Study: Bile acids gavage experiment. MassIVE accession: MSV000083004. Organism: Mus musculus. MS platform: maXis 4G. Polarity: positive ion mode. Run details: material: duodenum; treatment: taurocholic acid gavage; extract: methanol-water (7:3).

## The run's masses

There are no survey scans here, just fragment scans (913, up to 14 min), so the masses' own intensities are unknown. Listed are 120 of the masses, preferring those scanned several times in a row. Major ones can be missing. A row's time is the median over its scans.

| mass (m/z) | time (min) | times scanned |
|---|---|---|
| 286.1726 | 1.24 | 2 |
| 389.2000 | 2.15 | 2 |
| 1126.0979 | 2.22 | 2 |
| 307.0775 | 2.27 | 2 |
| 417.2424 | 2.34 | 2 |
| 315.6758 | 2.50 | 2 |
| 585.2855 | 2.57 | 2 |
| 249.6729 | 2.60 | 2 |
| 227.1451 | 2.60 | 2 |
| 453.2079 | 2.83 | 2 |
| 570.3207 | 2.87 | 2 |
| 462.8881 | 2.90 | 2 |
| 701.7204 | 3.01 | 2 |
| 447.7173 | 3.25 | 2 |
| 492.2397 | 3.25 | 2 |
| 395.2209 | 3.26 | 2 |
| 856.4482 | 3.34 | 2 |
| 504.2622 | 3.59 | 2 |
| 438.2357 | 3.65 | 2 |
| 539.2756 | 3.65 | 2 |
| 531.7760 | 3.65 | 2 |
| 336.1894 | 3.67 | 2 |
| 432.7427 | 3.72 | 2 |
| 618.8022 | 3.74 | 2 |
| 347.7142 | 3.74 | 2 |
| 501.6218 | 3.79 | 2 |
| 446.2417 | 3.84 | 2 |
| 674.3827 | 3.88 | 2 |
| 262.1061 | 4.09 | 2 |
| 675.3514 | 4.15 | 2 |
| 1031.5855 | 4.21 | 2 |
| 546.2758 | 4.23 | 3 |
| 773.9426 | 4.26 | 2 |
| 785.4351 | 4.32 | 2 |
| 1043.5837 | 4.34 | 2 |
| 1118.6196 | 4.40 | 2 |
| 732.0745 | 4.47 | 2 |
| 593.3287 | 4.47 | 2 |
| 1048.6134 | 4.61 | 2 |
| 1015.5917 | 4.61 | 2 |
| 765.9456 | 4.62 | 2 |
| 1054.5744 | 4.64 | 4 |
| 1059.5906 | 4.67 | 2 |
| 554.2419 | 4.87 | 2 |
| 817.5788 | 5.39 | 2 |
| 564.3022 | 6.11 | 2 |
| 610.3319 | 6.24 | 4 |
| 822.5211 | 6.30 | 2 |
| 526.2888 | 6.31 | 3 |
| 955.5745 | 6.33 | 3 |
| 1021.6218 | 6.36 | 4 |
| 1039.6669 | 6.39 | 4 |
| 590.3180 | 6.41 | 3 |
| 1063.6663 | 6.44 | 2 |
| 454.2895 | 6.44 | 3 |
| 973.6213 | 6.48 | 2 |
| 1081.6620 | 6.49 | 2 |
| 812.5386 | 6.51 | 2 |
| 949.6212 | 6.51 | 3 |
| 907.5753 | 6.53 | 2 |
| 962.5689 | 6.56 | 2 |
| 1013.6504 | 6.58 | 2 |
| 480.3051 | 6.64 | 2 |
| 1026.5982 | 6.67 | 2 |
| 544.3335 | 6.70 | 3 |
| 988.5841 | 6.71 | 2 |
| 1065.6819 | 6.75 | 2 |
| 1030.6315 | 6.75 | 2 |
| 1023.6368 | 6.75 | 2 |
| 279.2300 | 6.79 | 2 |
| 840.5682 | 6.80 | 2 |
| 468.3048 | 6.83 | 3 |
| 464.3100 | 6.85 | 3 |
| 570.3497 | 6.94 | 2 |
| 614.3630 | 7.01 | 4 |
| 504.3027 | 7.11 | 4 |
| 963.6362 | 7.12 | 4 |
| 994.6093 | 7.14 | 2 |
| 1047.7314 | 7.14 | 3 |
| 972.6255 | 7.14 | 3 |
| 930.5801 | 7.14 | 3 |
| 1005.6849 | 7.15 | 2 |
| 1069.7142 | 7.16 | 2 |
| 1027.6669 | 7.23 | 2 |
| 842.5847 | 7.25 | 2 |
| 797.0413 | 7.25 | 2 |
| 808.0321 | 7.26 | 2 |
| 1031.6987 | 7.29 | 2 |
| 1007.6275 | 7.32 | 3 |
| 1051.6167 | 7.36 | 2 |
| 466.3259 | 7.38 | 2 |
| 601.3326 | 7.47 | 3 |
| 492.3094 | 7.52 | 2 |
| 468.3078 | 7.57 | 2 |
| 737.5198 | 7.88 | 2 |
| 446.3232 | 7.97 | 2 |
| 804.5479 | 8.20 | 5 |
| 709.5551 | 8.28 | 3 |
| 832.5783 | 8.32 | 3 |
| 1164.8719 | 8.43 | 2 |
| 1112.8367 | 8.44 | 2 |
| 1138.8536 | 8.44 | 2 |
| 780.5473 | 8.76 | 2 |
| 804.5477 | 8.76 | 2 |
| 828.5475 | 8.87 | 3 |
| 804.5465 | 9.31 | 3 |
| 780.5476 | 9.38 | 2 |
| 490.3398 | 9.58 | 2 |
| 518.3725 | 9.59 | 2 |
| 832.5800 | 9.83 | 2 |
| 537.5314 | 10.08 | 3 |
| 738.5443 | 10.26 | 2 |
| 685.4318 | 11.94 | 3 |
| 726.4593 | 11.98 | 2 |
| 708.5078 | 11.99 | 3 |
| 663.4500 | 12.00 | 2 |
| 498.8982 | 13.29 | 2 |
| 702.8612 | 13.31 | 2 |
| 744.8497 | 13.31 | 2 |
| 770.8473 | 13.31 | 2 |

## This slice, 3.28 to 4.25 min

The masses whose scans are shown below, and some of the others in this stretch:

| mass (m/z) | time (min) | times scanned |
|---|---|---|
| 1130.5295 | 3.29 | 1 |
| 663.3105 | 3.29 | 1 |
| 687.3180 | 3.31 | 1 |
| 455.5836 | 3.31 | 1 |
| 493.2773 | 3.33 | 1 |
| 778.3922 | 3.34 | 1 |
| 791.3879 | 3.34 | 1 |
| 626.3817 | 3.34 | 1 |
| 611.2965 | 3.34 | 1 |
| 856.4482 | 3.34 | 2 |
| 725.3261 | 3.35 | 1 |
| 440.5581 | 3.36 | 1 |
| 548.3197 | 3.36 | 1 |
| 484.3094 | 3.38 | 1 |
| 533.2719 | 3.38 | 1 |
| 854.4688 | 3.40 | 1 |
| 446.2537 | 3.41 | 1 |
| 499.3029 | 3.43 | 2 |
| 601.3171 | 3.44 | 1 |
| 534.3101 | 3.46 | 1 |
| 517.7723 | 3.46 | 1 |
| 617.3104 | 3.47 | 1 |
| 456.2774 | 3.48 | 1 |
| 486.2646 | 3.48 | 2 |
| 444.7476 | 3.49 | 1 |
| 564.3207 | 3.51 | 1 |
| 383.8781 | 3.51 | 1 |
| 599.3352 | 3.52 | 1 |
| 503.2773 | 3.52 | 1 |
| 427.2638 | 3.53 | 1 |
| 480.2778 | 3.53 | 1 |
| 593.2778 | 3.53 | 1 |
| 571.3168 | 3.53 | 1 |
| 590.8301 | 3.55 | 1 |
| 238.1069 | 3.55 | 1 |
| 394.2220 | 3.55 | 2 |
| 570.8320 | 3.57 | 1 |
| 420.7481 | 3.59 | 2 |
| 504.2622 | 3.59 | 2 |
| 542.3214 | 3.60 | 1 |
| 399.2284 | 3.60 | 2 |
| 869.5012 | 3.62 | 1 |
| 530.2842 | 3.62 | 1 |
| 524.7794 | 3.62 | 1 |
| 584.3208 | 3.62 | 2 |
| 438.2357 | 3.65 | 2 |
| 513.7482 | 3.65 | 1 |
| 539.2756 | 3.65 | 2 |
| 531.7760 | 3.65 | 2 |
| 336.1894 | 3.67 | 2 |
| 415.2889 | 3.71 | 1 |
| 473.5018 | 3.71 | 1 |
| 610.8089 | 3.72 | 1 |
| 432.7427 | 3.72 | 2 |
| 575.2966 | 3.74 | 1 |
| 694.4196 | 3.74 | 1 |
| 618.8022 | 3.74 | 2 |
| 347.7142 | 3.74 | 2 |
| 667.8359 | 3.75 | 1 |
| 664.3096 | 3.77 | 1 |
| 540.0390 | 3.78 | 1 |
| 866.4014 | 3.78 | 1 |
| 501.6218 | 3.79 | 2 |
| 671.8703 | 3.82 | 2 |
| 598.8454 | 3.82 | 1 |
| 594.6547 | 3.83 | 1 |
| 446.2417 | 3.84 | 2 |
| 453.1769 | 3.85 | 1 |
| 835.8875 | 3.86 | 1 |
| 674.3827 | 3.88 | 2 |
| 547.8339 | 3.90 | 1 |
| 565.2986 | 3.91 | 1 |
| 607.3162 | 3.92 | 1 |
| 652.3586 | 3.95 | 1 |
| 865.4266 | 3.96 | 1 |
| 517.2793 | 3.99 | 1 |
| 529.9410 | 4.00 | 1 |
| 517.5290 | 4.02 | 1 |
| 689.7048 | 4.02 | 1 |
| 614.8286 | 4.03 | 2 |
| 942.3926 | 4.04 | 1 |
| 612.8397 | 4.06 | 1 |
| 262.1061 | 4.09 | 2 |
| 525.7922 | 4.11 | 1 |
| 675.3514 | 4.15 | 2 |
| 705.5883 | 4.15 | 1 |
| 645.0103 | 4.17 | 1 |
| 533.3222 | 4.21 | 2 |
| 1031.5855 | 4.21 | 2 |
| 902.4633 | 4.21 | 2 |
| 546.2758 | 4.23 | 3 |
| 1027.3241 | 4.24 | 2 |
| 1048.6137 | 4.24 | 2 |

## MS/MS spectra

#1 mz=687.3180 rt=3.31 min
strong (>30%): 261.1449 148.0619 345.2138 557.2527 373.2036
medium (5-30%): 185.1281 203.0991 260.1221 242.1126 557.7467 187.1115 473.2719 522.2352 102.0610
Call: Formula C36H40F2N8O4 ([M+H]+), rings plus double bonds: 20. No structure assigned.

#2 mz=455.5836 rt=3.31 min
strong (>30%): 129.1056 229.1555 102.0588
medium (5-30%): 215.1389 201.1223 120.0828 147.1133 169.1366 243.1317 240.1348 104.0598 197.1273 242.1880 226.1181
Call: Small ions: 147.1133 C6H15N2O2+.

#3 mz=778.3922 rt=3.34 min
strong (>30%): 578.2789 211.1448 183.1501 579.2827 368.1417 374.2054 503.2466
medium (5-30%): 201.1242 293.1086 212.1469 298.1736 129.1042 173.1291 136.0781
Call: C36H56N7O12+; most likely C36H55N7O12 as [M+H]+. No structure assigned. (p = 0.95) Likely class: Polypeptides.

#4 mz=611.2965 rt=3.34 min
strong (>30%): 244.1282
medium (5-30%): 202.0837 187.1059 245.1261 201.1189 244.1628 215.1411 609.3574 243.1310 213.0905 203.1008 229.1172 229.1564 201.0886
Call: Unknown.

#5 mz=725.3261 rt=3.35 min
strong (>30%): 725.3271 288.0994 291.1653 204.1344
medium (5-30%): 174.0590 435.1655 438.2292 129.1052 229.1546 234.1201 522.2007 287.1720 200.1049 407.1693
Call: No confident match or formula.

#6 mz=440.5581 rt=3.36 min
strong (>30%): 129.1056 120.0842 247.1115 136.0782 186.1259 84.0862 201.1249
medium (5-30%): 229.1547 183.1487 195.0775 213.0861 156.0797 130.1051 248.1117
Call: No confident match or formula.

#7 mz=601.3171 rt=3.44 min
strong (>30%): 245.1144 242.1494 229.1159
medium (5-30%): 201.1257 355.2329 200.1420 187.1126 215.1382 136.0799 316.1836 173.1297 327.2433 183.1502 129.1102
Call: Not annotated.

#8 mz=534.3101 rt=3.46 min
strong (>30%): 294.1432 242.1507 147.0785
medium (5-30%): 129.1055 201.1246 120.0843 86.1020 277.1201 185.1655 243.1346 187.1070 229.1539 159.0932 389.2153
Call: No confident match or formula.

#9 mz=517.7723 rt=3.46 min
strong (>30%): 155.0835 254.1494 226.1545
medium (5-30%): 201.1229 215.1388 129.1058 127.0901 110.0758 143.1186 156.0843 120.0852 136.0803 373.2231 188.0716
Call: Small ions: 143.1186 C7H15N2O+.

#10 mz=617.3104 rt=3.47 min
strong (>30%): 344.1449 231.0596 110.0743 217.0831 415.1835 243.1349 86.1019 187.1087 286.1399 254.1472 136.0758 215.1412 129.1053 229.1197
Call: No annotation.

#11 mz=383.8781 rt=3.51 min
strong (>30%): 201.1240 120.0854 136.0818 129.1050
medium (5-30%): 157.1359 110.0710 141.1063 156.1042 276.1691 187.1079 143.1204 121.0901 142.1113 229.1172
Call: Small ions: 110.0710 C5H8N3+.

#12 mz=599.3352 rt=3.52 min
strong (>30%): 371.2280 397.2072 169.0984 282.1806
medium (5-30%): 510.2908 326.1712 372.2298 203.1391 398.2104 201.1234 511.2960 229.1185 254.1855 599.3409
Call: C27H47N6O9+; most likely C27H46N6O9 as [M+H]+. No structure assigned. (p = 0.96)

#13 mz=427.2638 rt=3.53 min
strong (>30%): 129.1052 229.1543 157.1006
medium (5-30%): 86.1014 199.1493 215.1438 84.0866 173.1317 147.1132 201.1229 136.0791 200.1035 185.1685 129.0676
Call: Small ions: 147.1132 C6H15N2O2+.

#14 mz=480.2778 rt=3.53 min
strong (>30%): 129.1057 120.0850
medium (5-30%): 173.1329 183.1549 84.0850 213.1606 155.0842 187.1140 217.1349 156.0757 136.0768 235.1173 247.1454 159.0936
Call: Ion formula probably C23H38N5O6+.

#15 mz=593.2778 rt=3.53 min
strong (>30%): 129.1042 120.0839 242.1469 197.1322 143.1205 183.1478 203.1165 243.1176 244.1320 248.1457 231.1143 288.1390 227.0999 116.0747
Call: Not annotated.

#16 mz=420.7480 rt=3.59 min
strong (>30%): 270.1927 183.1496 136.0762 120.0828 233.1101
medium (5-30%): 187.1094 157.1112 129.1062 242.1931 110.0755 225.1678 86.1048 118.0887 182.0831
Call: Small ions: 136.0762 C8H10NO+.

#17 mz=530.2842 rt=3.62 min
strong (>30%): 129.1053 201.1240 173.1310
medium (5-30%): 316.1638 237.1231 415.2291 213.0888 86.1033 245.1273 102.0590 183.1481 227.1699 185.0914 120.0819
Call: Small ions: 120.0819 C8H10N+.

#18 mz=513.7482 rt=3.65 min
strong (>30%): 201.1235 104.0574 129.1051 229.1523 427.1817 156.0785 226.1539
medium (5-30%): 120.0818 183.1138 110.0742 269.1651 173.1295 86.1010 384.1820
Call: Small ions: 173.1295 C8H17N2O2+, 120.0818 C8H10N+.

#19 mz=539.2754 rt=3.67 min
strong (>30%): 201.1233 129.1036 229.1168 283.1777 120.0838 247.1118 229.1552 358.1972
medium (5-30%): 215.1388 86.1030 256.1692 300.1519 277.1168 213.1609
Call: Unassigned.

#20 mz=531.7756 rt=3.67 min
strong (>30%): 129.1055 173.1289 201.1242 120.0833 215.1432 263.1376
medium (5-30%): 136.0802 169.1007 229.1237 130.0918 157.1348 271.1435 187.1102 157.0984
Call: Small ions: 157.1348 C8H17N2O+.

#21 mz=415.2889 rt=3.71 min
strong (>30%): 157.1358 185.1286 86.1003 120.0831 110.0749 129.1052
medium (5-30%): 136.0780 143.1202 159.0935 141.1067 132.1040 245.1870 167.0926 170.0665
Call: The ion is C20H39N4O5+. A better scan would help confirm this. Some main peaks are unassigned, so the spectrum may be mixed.

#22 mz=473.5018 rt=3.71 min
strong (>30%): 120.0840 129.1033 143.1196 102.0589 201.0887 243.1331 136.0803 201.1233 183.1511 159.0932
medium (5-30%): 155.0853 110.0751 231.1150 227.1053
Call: Small ions: 129.1033 C6H13N2O+.

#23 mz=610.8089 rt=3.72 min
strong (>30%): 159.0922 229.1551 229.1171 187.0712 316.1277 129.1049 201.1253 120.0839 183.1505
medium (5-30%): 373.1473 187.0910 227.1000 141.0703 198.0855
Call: Small ions: 159.0922 C10H11N2+, 141.0703 C11H9+.

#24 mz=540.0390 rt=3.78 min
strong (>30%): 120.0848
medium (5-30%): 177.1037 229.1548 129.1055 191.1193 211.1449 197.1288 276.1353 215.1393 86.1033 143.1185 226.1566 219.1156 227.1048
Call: Small ions: 143.1185 C7H15N2O+.

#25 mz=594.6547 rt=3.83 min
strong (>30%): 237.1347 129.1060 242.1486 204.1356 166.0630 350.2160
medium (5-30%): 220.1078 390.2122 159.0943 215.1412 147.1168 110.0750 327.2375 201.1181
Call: Small ions: 147.1168 C11H15+.

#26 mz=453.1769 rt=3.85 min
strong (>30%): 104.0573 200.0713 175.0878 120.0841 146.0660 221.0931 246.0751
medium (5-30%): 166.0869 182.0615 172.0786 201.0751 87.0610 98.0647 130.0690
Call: C20H29N4O6S+; most likely C20H28N4O6S as [M+H]+. No structure assigned. (p = 0.91).
Candidates for C20H28N4O6S [M+H]+, with the chance of each: CSCCC(NC(C)=O)C(=O)NC(CC(N)=O)C(=O)NC(Cc1ccccc1)C(=O)O (in silico) 0.23 | other 0.77

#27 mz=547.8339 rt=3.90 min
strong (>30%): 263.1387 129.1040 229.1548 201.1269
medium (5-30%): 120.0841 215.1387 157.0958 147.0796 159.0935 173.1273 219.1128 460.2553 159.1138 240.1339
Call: Small ions: 159.1138 C7H15N2O2+.

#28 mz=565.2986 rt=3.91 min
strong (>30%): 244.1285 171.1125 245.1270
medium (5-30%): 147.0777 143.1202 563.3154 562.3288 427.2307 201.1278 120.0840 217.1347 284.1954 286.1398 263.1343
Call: Unassigned.

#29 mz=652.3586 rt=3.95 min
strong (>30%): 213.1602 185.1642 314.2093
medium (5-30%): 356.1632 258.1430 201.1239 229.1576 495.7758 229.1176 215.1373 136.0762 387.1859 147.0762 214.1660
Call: C32H51N4O10+; most likely C32H50N4O10 as [M+H]+. No structure assigned. What was isolated is the M+1 isotope of that ion. (p = 0.71)

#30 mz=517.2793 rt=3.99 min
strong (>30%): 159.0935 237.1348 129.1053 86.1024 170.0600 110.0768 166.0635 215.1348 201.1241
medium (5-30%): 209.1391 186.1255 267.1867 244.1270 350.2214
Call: Ion formula probably C22H41N6O6S+. The call may need more than this one scan. (p = 0.54)

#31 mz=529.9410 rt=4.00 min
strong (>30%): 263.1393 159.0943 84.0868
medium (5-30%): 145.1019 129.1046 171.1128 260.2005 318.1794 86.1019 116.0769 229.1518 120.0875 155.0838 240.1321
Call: Small ions: 145.1019 C11H13+.

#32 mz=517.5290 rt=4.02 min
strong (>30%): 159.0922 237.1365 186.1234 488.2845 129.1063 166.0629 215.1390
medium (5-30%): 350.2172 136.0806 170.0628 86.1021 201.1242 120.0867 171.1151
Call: Small ions: 159.0922 C10H11N2+.

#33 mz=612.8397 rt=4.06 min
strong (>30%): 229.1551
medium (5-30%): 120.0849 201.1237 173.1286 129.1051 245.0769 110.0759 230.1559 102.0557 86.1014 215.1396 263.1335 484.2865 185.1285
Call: Small ions: 102.0557 C4H8NO2+.

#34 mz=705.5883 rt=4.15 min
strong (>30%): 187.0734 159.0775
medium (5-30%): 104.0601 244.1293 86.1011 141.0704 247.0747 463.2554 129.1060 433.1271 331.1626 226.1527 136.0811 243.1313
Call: Small ions: 159.0775 C6H11N2O3+, 141.0704 C11H9+.

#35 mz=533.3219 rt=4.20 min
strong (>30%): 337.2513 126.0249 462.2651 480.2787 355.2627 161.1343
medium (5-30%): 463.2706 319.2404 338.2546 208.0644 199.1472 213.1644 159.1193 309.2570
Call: The ion is C26H49N2O7S+. (p = 1.00)

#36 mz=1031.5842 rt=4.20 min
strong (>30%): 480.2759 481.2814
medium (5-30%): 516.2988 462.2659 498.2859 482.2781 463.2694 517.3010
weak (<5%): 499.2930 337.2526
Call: The ion is C52H91N2O14S2+. (p = 0.94) Likely class: Steroids and steroid derivatives.

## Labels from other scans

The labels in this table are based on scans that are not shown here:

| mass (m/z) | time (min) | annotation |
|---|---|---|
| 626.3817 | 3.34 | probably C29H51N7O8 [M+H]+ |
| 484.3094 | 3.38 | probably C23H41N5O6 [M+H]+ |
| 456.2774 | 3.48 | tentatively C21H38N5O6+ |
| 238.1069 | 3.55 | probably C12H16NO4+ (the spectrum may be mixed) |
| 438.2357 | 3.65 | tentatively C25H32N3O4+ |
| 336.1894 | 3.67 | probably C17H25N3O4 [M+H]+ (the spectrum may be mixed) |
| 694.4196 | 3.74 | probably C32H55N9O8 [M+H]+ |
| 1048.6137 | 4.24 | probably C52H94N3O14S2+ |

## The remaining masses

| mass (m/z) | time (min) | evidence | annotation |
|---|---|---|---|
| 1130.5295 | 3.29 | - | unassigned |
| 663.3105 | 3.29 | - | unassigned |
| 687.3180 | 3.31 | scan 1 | probably C36H40F2N8O4 [M+H]+ |
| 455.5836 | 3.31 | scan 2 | unassigned |
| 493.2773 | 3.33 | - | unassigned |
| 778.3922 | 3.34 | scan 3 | probably C36H55N7O12 [M+H]+ |
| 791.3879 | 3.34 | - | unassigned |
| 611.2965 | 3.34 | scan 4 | unassigned |
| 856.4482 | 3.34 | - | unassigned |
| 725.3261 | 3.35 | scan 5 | unassigned |
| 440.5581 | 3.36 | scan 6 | unassigned |
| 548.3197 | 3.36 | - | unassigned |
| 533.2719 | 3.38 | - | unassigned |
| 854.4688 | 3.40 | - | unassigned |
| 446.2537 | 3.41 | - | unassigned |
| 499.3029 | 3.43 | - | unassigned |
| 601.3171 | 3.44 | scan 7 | unassigned |
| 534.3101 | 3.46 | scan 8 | unassigned |
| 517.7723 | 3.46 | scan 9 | unassigned |
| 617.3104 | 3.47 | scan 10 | unassigned |
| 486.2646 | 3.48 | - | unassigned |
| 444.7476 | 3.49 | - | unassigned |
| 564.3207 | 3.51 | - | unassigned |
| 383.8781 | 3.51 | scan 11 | unassigned |
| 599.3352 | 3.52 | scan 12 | probably C27H46N6O9 [M+H]+ |
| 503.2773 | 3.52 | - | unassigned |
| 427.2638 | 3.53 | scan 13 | unassigned |
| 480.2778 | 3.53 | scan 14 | tentatively C23H38N5O6+ |
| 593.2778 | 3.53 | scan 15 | unassigned |
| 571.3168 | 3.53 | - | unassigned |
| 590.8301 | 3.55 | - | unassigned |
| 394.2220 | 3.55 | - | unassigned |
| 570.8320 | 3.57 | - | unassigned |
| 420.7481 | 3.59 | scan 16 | unassigned |
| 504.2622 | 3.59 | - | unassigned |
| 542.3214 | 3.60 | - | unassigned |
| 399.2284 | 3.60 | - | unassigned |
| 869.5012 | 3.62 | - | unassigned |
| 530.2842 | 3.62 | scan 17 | unassigned |
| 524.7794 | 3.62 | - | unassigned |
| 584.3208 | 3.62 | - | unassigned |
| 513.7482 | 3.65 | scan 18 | unassigned |
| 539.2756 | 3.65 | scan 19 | unassigned |
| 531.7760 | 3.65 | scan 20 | unassigned |
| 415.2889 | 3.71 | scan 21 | probably C20H39N4O5+ (the spectrum may be mixed) |
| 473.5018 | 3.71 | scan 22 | unassigned |
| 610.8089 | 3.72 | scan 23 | unassigned |
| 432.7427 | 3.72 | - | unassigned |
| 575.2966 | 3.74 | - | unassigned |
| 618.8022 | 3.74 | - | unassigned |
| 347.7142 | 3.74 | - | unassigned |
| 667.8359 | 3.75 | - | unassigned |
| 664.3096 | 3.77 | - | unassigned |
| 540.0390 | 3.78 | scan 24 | unassigned |
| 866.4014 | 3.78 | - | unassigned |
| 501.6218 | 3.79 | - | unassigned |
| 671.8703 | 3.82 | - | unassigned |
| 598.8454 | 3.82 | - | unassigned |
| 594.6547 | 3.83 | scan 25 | unassigned |
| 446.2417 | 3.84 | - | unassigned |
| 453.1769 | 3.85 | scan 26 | probably C20H28N4O6S [M+H]+ |
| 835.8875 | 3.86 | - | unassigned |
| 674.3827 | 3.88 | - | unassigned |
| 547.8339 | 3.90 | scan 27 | unassigned |
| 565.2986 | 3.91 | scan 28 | unassigned |
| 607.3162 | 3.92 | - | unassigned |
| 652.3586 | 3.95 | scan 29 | perhaps an isotope peak of C32H51N4O10+ |
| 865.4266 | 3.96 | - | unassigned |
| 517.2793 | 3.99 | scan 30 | tentatively C22H41N6O6S+ |
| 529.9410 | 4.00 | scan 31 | unassigned |
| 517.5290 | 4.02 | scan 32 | unassigned |
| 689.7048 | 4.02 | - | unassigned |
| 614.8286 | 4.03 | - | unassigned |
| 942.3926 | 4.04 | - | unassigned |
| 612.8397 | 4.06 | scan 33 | unassigned |
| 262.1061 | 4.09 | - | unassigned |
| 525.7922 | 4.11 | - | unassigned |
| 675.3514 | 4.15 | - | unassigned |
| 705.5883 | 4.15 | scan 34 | unassigned |
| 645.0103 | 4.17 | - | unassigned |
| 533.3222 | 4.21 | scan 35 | C26H49N2O7S+ |
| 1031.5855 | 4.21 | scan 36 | C52H91N2O14S2+ |
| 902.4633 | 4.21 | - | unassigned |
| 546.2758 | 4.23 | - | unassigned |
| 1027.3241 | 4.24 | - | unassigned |